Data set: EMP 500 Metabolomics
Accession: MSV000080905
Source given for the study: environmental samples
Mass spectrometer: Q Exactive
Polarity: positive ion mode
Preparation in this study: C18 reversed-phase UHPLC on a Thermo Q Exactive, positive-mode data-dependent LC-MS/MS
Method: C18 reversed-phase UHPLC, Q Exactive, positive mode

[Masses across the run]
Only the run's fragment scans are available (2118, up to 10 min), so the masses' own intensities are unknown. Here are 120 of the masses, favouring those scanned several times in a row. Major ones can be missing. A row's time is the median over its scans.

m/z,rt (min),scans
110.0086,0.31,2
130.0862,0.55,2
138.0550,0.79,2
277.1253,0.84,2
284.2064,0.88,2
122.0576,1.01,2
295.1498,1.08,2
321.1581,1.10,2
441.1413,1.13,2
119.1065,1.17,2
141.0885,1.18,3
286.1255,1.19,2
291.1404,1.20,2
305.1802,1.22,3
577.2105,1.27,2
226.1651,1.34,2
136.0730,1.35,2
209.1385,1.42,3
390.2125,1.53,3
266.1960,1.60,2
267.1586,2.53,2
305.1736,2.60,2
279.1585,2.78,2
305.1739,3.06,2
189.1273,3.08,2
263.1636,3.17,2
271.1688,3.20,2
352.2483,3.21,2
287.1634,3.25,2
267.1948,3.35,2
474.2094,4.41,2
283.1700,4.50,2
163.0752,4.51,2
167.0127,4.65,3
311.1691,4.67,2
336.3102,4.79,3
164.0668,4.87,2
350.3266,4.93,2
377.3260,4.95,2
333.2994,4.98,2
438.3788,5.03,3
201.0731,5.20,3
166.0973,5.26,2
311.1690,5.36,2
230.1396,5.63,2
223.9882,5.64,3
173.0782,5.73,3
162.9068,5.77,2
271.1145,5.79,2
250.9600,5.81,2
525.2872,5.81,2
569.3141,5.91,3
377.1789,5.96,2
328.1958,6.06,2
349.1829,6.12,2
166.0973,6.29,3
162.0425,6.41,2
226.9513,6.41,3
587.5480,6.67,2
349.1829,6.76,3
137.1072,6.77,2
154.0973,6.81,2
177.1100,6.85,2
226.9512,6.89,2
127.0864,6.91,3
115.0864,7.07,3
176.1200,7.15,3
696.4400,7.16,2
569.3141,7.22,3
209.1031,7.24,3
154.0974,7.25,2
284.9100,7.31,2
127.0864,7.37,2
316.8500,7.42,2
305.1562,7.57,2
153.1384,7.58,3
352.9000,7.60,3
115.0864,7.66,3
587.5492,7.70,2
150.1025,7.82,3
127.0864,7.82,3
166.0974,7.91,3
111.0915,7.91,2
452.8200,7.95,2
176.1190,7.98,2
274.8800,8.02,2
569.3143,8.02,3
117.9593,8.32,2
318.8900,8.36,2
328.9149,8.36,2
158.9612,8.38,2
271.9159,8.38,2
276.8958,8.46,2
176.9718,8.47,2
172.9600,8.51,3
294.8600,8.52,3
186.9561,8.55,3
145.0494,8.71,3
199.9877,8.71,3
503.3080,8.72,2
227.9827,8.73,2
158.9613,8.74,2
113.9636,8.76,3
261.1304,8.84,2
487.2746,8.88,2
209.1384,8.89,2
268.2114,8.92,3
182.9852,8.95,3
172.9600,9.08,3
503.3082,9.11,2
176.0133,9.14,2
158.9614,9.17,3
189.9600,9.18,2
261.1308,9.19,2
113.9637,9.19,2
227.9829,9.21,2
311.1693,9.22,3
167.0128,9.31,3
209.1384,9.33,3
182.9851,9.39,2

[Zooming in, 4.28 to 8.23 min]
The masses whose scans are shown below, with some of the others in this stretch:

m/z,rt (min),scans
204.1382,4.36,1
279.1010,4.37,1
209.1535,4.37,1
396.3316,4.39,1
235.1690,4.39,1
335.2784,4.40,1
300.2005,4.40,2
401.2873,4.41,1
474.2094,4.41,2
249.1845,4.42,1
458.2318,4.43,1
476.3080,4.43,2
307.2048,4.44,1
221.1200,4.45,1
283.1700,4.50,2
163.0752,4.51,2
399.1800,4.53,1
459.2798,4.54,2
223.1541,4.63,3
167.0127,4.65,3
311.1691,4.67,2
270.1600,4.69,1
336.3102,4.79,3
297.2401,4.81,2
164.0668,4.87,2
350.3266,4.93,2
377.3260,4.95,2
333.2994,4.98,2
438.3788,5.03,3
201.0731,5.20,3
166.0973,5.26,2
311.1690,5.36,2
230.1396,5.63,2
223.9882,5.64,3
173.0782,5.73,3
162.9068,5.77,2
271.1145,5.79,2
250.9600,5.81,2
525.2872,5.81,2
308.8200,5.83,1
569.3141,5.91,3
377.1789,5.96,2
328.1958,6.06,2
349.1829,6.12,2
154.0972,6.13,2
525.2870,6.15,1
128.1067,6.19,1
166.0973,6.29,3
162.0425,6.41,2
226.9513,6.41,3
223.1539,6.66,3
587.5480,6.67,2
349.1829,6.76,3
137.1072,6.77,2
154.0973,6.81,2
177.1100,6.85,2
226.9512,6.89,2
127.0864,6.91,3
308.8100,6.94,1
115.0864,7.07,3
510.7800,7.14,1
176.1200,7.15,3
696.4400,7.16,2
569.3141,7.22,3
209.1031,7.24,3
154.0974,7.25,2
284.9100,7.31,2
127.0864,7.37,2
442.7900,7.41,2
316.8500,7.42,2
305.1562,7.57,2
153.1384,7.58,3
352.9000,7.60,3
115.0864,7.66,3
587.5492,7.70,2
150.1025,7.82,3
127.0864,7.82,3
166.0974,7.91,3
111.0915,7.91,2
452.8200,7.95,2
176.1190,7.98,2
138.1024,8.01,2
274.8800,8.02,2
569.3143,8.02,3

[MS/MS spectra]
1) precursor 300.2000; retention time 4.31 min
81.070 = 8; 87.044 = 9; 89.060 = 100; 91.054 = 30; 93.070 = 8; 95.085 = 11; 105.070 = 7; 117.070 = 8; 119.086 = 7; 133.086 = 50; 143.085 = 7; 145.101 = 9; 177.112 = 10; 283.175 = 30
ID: [M+NH4]+ of C12H26O7, probably Hexaethylene glycol, OCCOCCOCCOCCOCCOCCO. A better scan would help confirm this. (p = 0.78).
Peak formulas, by exact mass: 283.175 C12H27O7+ (loss of NH3); 145.101 C11H13+; 143.085 C11H11+; 133.086 C6H13O3+ (piece *CCOCCOCCO); 119.086 C9H11+; 117.070 C9H9+; 105.070 C8H9+; 95.085 C7H11+; 93.070 C7H9+; 91.054 C7H7+; 89.060 C4H9O2+ (piece *CCOCCO); 87.044 C4H7O2+; 81.070 C6H9+
Ranked candidates for C12H26O7 [M+NH4]+: Hexaethylene glycol, OCCOCCOCCOCCOCCOCCO (0.78); something else (0.22)

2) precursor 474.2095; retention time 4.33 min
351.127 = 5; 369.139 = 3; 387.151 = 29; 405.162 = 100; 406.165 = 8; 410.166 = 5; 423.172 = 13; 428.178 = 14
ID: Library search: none. Ranked ion formulas (unconfirmed): C18H37NO11P+, score 0.19.

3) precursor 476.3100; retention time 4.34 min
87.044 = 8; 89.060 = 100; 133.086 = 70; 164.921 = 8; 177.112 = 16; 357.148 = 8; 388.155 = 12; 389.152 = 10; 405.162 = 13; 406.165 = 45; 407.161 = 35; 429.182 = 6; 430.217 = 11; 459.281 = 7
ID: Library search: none. No formula scored well. Low-mass fragments fit 133.086 C6H13O3+, 89.060 C4H9O2+, 87.044 C4H7O2+. Commonly read as 133.086 (polyethylene glycol unit), 89.060 (polyethylene glycol unit), though other structures fit.

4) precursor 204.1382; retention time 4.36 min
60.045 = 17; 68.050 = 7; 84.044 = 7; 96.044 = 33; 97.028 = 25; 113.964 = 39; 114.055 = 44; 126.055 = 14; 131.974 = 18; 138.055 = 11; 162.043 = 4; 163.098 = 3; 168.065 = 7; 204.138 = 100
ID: Ion formula C13H18NO+; adduct and structure open. A better scan would help confirm this.

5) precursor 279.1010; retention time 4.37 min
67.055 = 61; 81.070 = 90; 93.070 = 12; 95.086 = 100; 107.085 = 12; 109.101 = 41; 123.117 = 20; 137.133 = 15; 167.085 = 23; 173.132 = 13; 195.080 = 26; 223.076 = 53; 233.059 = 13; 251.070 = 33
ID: Ion formula probably C18H15O3+. (p = 0.76).
Peak formulas, by exact mass: 251.070 C16H11O3+ (loss of C2H4); 233.059 C16H9O2+ (loss of C2H6O); 223.076 C15H11O2+ (loss of C3H4O); 195.080 C14H11O+ (loss of C4H4O2); 167.085 C13H11+ (loss of C5H4O3); 93.070 C7H9+ (loss of C11H6O3); 81.070 C6H9+ (loss of C12H6O3); 67.055 C5H7+

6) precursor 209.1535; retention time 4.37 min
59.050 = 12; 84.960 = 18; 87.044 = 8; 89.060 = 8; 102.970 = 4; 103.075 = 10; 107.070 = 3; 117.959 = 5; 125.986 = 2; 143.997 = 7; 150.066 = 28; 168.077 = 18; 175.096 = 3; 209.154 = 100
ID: Ion formula C13H21O2+; adduct and structure open. A better scan would help confirm this.

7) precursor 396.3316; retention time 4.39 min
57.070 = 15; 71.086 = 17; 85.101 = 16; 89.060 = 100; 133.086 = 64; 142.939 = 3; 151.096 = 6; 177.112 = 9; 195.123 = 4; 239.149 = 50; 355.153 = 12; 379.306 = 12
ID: Tentatively 2-[2-[2-[2-(2-decoxyethoxy)ethoxy]ethoxy]ethoxy]ethanol, CCCCCCCCCCOCCOCCOCCOCCOCCO or a related isomer (C20H42O6, [M+NH4]+). (p = 0.52).
Peak formulas, by exact mass: 379.306 C20H43O6+ (loss of NH3); 239.149 C10H23O6+ (loss of C10H23N); 195.123 C8H19O5+; 177.112 C8H17O4+; 151.096 C6H15O4+; 133.086 C6H13O3+; 89.060 C4H9O2+; 85.101 C6H13+; 71.086 C5H11+; 57.070 C4H9+

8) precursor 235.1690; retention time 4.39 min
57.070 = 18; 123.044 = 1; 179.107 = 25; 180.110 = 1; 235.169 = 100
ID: [M+H]+ of C15H22O2, probably 3,5-Ditert-butyl-4-hydroxybenzaldehyde, CC(C)(C)c1cc(C=O)cc(C(C)(C)C)c1O. (p = 0.88).
Peak formulas, by exact mass: 235.169 precursor; 179.107 C11H15O2+ (piece *c1cc(C=O)cc(C(C)(C)C)c1O); 123.044 C7H7O2+ (loss of C8H16); 57.070 C4H9+ (piece *C(C)(C)C)
Ranked candidates for C15H22O2 [M+H]+: 3,5-Ditert-butyl-4-hydroxybenzaldehyde, CC(C)(C)c1cc(C=O)cc(C(C)(C)C)c1O (0.88); 3,5-Di-tert-butylsalicylaldehyde, CC(C)(C)c1cc(C=O)c(O)c(C(C)(C)C)c1 (0.06); something else (0.06)

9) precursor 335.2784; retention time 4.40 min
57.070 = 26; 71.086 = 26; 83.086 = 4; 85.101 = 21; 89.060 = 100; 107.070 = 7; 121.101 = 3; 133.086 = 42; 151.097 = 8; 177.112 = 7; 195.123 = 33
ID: Tentatively 2-[2-[2-(2-decoxyethoxy)ethoxy]ethoxy]ethanol, CCCCCCCCCCOCCOCCOCCOCCO or a related isomer (C18H38O5, [M+H]+). (p = 0.69).
Peak formulas, by exact mass: 195.123 C8H19O5+ (loss of C10H20); 151.097 C6H15O4+ (loss of C12H24O); 107.070 C4H11O3+; 85.101 C6H13+; 71.086 C5H11+; 57.070 C4H9+

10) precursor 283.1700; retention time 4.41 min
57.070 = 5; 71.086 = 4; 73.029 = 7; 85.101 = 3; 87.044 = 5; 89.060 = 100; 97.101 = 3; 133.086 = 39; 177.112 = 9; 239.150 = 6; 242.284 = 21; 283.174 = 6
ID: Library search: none. No formula scored well. Low-mass fragments fit 133.086 C6H13O3+, 89.060 C4H9O2+, 87.044 C4H7O2+, 73.029 C3H5O2+. Commonly read as 133.086 (polyethylene glycol unit), 89.060 (polyethylene glycol unit), though other structures fit.

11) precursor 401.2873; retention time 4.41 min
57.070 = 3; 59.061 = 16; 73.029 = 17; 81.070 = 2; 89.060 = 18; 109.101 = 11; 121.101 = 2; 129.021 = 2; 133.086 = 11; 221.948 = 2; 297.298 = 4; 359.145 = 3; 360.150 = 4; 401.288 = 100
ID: Elutes with scan 7, and together they fit one molecule, C20H42O6, as [M+NH4]+ there and [M+Na]+ here. The ion is then C20H42NaO6+.
Peak formulas, by exact mass: 401.288 precursor; 133.086 C6H13O3+; 121.101 C9H13+; 109.101 C8H13+; 89.060 C4H9O2+; 81.070 C6H9+; 73.029 C3H5O2+; 57.070 C4H9+

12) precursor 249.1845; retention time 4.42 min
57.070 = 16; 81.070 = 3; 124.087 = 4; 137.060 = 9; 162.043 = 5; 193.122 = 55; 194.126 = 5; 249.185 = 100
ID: [M+H]+ of C16H24O2, probably 3',5'-Bis(tert-butyl)-4'-hydroxyacetophenone, CC(=O)c1cc(C(C)(C)C)c(O)c(C(C)(C)C)c1. (p = 0.74).
Peak formulas, by exact mass: 249.185 precursor; 193.122 C12H17O2+ (piece *c1cc(C(C)=O)cc(C(C)(C)C)c1O); 137.060 C8H9O2+ (loss of C8H16); 81.070 C6H9+ (loss of C10H16O2); 57.070 C4H9+ (piece *C(C)(C)C)
Ranked candidates for C16H24O2 [M+H]+: 3',5'-Bis(tert-butyl)-4'-hydroxyacetophenone, CC(=O)c1cc(C(C)(C)C)c(O)c(C(C)(C)C)c1 (0.74); 1-(3,5-ditert-butyl-2-hydroxyphenyl)ethanone, CC(=O)c1cc(C(C)(C)C)cc(C(C)(C)C)c1O (0.03); 7-tert-butyl-2,2,8-trimethyl-3,4-dihydrochromen-6-ol, Cc1c2c(cc(O)c1C(C)(C)C)CCC(C)(C)O2 (0.03); something else (0.20)

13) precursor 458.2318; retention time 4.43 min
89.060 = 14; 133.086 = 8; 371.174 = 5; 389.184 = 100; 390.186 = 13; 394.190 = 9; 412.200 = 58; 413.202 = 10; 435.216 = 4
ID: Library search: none. No formula scored well. Low-mass fragments fit 133.086 C6H13O3+, 89.060 C4H9O2+.

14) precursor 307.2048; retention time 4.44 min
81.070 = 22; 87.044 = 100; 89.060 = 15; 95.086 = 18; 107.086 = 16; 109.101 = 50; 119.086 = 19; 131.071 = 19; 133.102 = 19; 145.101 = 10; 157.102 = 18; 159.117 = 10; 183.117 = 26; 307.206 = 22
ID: Ion formula probably C20H28NaO+. Another ion of the same compound would help confirm this. (p = 0.65).
Peak formulas, by exact mass: 307.206 precursor; 183.117 C14H15+ (loss of C6H13NaO); 159.117 C12H15+ (loss of C8H13NaO); 157.102 C12H13+ (loss of C8H15NaO); 145.101 C11H13+ (loss of C9H15NaO); 133.102 C10H13+ (loss of C10H15NaO); 119.086 C9H11+ (loss of C11H17NaO); 109.101 C8H13+ (loss of C12H15NaO); 107.086 C8H11+; 95.086 C7H11+; 81.070 C6H9+

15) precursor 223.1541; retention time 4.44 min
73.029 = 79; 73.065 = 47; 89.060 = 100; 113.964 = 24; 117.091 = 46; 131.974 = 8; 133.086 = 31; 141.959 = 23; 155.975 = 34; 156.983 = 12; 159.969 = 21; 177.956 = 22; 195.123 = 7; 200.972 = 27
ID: Tentatively 3,6,9,12-Tetraoxatetradecan-1-ol, CCOCCOCCOCCOCCO (C10H22O5, [M+H]+). A better scan would help confirm this. (p = 0.65).
Peak formulas, by exact mass: 195.123 C8H19O5+ (loss of C2H4); 133.086 C6H13O3+ (loss of C4H10O2); 117.091 C6H13O2+ (loss of C4H10O3); 89.060 C4H9O2+ (loss of C6H14O3); 73.065 C4H9O+ (loss of C6H14O4); 73.029 C3H5O2+
Ranked candidates for C10H22O5 [M+H]+: 3,6,9,12-Tetraoxatetradecan-1-ol, CCOCCOCCOCCOCCO (0.65); something else (0.35)

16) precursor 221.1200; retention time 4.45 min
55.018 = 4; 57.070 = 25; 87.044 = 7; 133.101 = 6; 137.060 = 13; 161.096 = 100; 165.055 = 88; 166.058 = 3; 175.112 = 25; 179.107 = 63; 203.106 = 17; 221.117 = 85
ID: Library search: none. No formula scored well. Low-mass fragments fit 87.044 C4H7O2+, 57.070 C4H9+.

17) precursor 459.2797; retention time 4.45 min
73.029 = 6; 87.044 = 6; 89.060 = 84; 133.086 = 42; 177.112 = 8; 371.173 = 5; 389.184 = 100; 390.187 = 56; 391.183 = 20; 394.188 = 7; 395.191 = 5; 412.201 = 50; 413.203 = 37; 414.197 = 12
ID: Ion formula C20H43O11+; adduct and structure open. Much of the strong signal is not assigned to this ion.

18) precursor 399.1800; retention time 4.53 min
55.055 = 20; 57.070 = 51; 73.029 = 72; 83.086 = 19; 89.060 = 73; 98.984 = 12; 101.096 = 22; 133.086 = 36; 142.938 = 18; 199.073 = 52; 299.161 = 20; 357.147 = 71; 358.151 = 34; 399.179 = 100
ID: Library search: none. No formula scored well. Low-mass fragments fit 133.086 C6H13O3+, 101.096 C6H13O+, 89.060 C4H9O2+, 83.086 C6H11+, 73.029 C3H5O2+, 57.070 C4H9+, 55.055 C4H7+. Commonly read as 133.086 (polyethylene glycol unit), 89.060 (polyethylene glycol unit), though other structures fit.

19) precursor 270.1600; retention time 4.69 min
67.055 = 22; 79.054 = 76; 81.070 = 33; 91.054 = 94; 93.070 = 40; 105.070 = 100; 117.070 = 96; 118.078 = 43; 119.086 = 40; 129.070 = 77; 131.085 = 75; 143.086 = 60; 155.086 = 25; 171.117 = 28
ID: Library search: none. No formula scored well. Low-mass fragments fit 171.117 C13H15+, 155.086 C12H11+, 143.086 C11H11+, 131.085 C10H11+, 129.070 C10H9+, 119.086 C9H11+, 117.070 C9H9+, 105.070 C8H9+, 93.070 C7H9+, 91.054 C7H7+, 81.070 C6H9+, 79.054 C6H7+, 67.055 C5H7+. Commonly read as 91.054 (benzyl or tropylium), though other structures fit.

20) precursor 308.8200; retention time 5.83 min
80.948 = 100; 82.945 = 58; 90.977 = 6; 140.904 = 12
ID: Reads as inorganic or metal-containing ion. (p = 0.80)

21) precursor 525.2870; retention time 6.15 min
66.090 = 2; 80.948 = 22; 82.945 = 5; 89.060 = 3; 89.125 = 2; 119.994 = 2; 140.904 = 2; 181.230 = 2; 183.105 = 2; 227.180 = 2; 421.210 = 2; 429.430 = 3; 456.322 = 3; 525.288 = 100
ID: Ion formula C22H46NaO12+; adduct and structure open. Another ion of the same compound would help confirm this.

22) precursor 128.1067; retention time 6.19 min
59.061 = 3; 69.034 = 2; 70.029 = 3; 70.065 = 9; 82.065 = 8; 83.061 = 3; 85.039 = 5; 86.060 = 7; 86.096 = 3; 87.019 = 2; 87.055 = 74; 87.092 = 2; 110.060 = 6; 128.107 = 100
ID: C7H14NO+; most likely C7H13NO as [M+H]+. No structure assigned.

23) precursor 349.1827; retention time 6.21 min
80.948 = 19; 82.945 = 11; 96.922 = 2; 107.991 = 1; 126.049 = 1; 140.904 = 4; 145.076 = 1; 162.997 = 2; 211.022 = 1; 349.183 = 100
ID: Ion formula C14H30NaO8+; adduct and structure open. Another ion of the same compound would help confirm this.

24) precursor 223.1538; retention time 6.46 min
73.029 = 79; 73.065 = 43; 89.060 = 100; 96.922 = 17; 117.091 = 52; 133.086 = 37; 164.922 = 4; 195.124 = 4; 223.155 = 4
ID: Tentatively 3,6,9,12-Tetraoxatetradecan-1-ol, CCOCCOCCOCCOCCO or a related isomer (C10H22O5, [M+H]+). (p = 0.51).
Peak formulas, by exact mass: 223.155 precursor; 133.086 C6H13O3+ (loss of C4H10O2); 117.091 C6H13O2+ (loss of C4H10O3); 89.060 C4H9O2+ (loss of C6H14O3); 73.065 C4H9O+ (loss of C6H14O4); 73.029 C3H5O2+
Ranked candidates for C10H22O5 [M+H]+: 3,6,9,12-Tetraoxatetradecan-1-ol, CCOCCOCCOCCOCCO (0.45); something else (0.55)

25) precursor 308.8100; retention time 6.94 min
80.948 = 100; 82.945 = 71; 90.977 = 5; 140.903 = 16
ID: Reads as inorganic or metal-containing ion. (p = 0.65)

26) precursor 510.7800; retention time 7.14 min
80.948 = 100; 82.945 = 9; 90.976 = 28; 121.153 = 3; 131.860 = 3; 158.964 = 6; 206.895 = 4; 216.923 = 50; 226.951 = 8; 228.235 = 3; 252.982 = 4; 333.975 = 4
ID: Reads as inorganic or metal-containing ion. (p = 0.80)

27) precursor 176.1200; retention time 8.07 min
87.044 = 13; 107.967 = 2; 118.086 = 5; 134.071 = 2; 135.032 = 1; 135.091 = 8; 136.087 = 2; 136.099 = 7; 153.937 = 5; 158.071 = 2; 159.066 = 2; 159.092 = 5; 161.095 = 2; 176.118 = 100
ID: Ion formula probably C10H14N3+.

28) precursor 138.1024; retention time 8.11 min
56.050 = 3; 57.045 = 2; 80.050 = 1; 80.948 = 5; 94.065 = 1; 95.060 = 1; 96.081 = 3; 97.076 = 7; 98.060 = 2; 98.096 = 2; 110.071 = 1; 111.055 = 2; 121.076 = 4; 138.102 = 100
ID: Ion formula probably C7H12N3+. (p = 0.80).
Peak formulas, by exact mass: 138.102 precursor; 121.076 C7H9N2+ (loss of NH3); 110.071 C5H8N3+ (loss of C2H4); 98.096 C6H12N+ (loss of CN2); 97.076 C5H9N2+ (loss of C2H3N); 96.081 C6H10N+ (loss of CH2N2); 95.060 C5H7N2+ (loss of C2H5N); 94.065 C6H8N+ (loss of CH4N2); 80.050 C5H6N+ (loss of C2H6N2); 57.045 C2H5N2+ (loss of C5H7N); 56.050 C3H6N+ (loss of C4H6N2)

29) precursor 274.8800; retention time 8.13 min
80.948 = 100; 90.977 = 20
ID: Reads as inorganic or metal-containing ion. (p = 0.80)

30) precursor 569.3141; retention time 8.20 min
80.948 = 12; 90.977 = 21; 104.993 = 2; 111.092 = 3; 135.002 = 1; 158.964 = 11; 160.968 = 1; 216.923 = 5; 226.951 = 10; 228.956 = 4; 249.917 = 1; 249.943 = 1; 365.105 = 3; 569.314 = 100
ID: Ion formula C24H50NaO13+; adduct and structure open. Another ion of the same compound would help confirm this.

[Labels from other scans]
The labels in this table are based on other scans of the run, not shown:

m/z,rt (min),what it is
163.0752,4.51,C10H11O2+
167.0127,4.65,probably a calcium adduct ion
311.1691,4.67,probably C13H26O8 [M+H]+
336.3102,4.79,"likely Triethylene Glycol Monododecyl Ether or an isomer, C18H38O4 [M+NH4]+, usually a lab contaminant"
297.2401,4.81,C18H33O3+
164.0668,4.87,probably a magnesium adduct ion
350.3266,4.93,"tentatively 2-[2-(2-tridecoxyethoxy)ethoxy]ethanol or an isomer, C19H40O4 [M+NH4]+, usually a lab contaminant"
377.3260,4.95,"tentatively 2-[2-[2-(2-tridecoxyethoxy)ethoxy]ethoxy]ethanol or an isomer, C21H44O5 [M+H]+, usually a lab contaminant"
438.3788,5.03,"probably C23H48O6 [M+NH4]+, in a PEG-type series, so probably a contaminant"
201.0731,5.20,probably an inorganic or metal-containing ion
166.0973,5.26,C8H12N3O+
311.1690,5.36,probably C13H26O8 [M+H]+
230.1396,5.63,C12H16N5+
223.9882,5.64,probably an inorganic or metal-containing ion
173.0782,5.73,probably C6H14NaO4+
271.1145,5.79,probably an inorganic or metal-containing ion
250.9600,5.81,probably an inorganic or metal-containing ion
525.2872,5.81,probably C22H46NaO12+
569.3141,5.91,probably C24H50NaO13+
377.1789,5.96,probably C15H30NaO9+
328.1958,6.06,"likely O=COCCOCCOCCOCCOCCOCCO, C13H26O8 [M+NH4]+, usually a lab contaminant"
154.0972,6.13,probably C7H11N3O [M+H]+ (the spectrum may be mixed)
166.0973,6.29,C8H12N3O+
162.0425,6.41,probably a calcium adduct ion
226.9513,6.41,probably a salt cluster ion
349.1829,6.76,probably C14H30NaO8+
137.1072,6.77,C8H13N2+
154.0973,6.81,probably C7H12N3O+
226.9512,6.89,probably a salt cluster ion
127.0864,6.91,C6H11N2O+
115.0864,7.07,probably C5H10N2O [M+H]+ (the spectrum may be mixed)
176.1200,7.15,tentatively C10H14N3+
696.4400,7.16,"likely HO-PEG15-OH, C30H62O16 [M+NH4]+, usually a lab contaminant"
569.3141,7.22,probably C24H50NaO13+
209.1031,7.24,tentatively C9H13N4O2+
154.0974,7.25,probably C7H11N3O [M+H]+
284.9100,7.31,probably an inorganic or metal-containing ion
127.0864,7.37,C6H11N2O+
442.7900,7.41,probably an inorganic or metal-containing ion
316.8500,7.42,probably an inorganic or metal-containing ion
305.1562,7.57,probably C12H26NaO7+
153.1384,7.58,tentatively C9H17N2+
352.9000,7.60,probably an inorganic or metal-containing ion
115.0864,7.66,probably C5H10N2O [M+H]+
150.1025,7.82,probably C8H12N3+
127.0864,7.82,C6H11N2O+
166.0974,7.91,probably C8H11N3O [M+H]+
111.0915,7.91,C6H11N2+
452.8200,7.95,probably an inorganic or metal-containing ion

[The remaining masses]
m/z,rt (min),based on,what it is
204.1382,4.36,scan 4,probably C13H18NO+
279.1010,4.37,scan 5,tentatively C18H15O3+
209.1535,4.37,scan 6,probably C13H21O2+
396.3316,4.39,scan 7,"tentatively 2-[2-[2-[2-(2-decoxyethoxy)ethoxy]ethoxy]ethoxy]ethanol or an isomer, C20H42O6 [M+NH4]+, usually a lab contaminant"
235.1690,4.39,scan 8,"likely 3,5-Ditert-butyl-4-hydroxybenzaldehyde, C15H22O2 [M+H]+, usually a lab contaminant"
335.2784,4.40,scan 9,"tentatively 2-[2-[2-(2-decoxyethoxy)ethoxy]ethoxy]ethanol or an isomer, C18H38O5 [M+H]+, usually a lab contaminant"
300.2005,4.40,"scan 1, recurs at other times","likely Hexaethylene glycol, C12H26O7 [M+NH4]+, usually a lab contaminant (perhaps background, or a peak's tail)"
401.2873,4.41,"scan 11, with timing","probably [M+Na]+ of the molecule that gives 396.3316 (C20H42O6), usually a lab contaminant"
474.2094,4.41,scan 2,not assigned
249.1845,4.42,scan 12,"likely 3',5'-Bis(tert-butyl)-4'-hydroxyacetophenone, C16H24O2 [M+H]+, usually a lab contaminant"
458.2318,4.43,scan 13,not assigned
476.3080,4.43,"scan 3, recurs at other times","not assigned (perhaps background, or a peak's tail)"
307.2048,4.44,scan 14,tentatively C20H28NaO+
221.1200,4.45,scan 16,not assigned
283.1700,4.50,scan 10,not assigned
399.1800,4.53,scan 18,not assigned
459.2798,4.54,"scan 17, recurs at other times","probably C20H43O11+ (the spectrum may be mixed) (perhaps background, or a peak's tail)"
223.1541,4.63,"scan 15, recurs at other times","tentatively 3,6,9,12-Tetraoxatetradecan-1-ol, C10H22O5 [M+H]+, usually a lab contaminant (perhaps background, or a peak's tail)"
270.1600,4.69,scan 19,not assigned
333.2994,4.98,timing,"probably [M+H]+ of the molecule that gives 350.3266 (tentatively 2-[2-(2-tridecoxyethoxy)ethoxy]ethanol or an isomer), usually a lab contaminant"
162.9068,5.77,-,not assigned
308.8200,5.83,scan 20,probably an inorganic or metal-containing ion
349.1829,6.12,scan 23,probably C14H30NaO8+
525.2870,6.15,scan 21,probably C22H46NaO12+
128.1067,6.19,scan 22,probably C7H13NO [M+H]+
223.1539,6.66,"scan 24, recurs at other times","tentatively 3,6,9,12-Tetraoxatetradecan-1-ol or an isomer, C10H22O5 [M+H]+, usually a lab contaminant (perhaps background, or a peak's tail)"
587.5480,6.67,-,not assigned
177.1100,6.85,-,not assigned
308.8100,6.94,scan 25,probably an inorganic or metal-containing ion
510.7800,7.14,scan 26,probably an inorganic or metal-containing ion
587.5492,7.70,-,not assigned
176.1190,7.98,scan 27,tentatively C10H14N3+
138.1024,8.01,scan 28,tentatively C7H12N3+
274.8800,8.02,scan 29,probably an inorganic or metal-containing ion
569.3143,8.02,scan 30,probably C24H50NaO13+

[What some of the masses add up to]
- At 4.39 min, 2 masses probably come from one molecule, tentatively 2-[2-[2-[2-(2-decoxyethoxy)ethoxy]ethoxy]ethoxy]ethanol or an isomer (C20H42O6), usually a lab contaminant: 396.3316 [M+NH4]+ and 401.2873 [M+Na]+.
- At 4.93 min, 2 masses probably come from one molecule, tentatively 2-[2-(2-tridecoxyethoxy)ethoxy]ethanol or an isomer (C19H40O4), usually a lab contaminant: 350.3266 [M+NH4]+ and 333.2994 [M+H]+.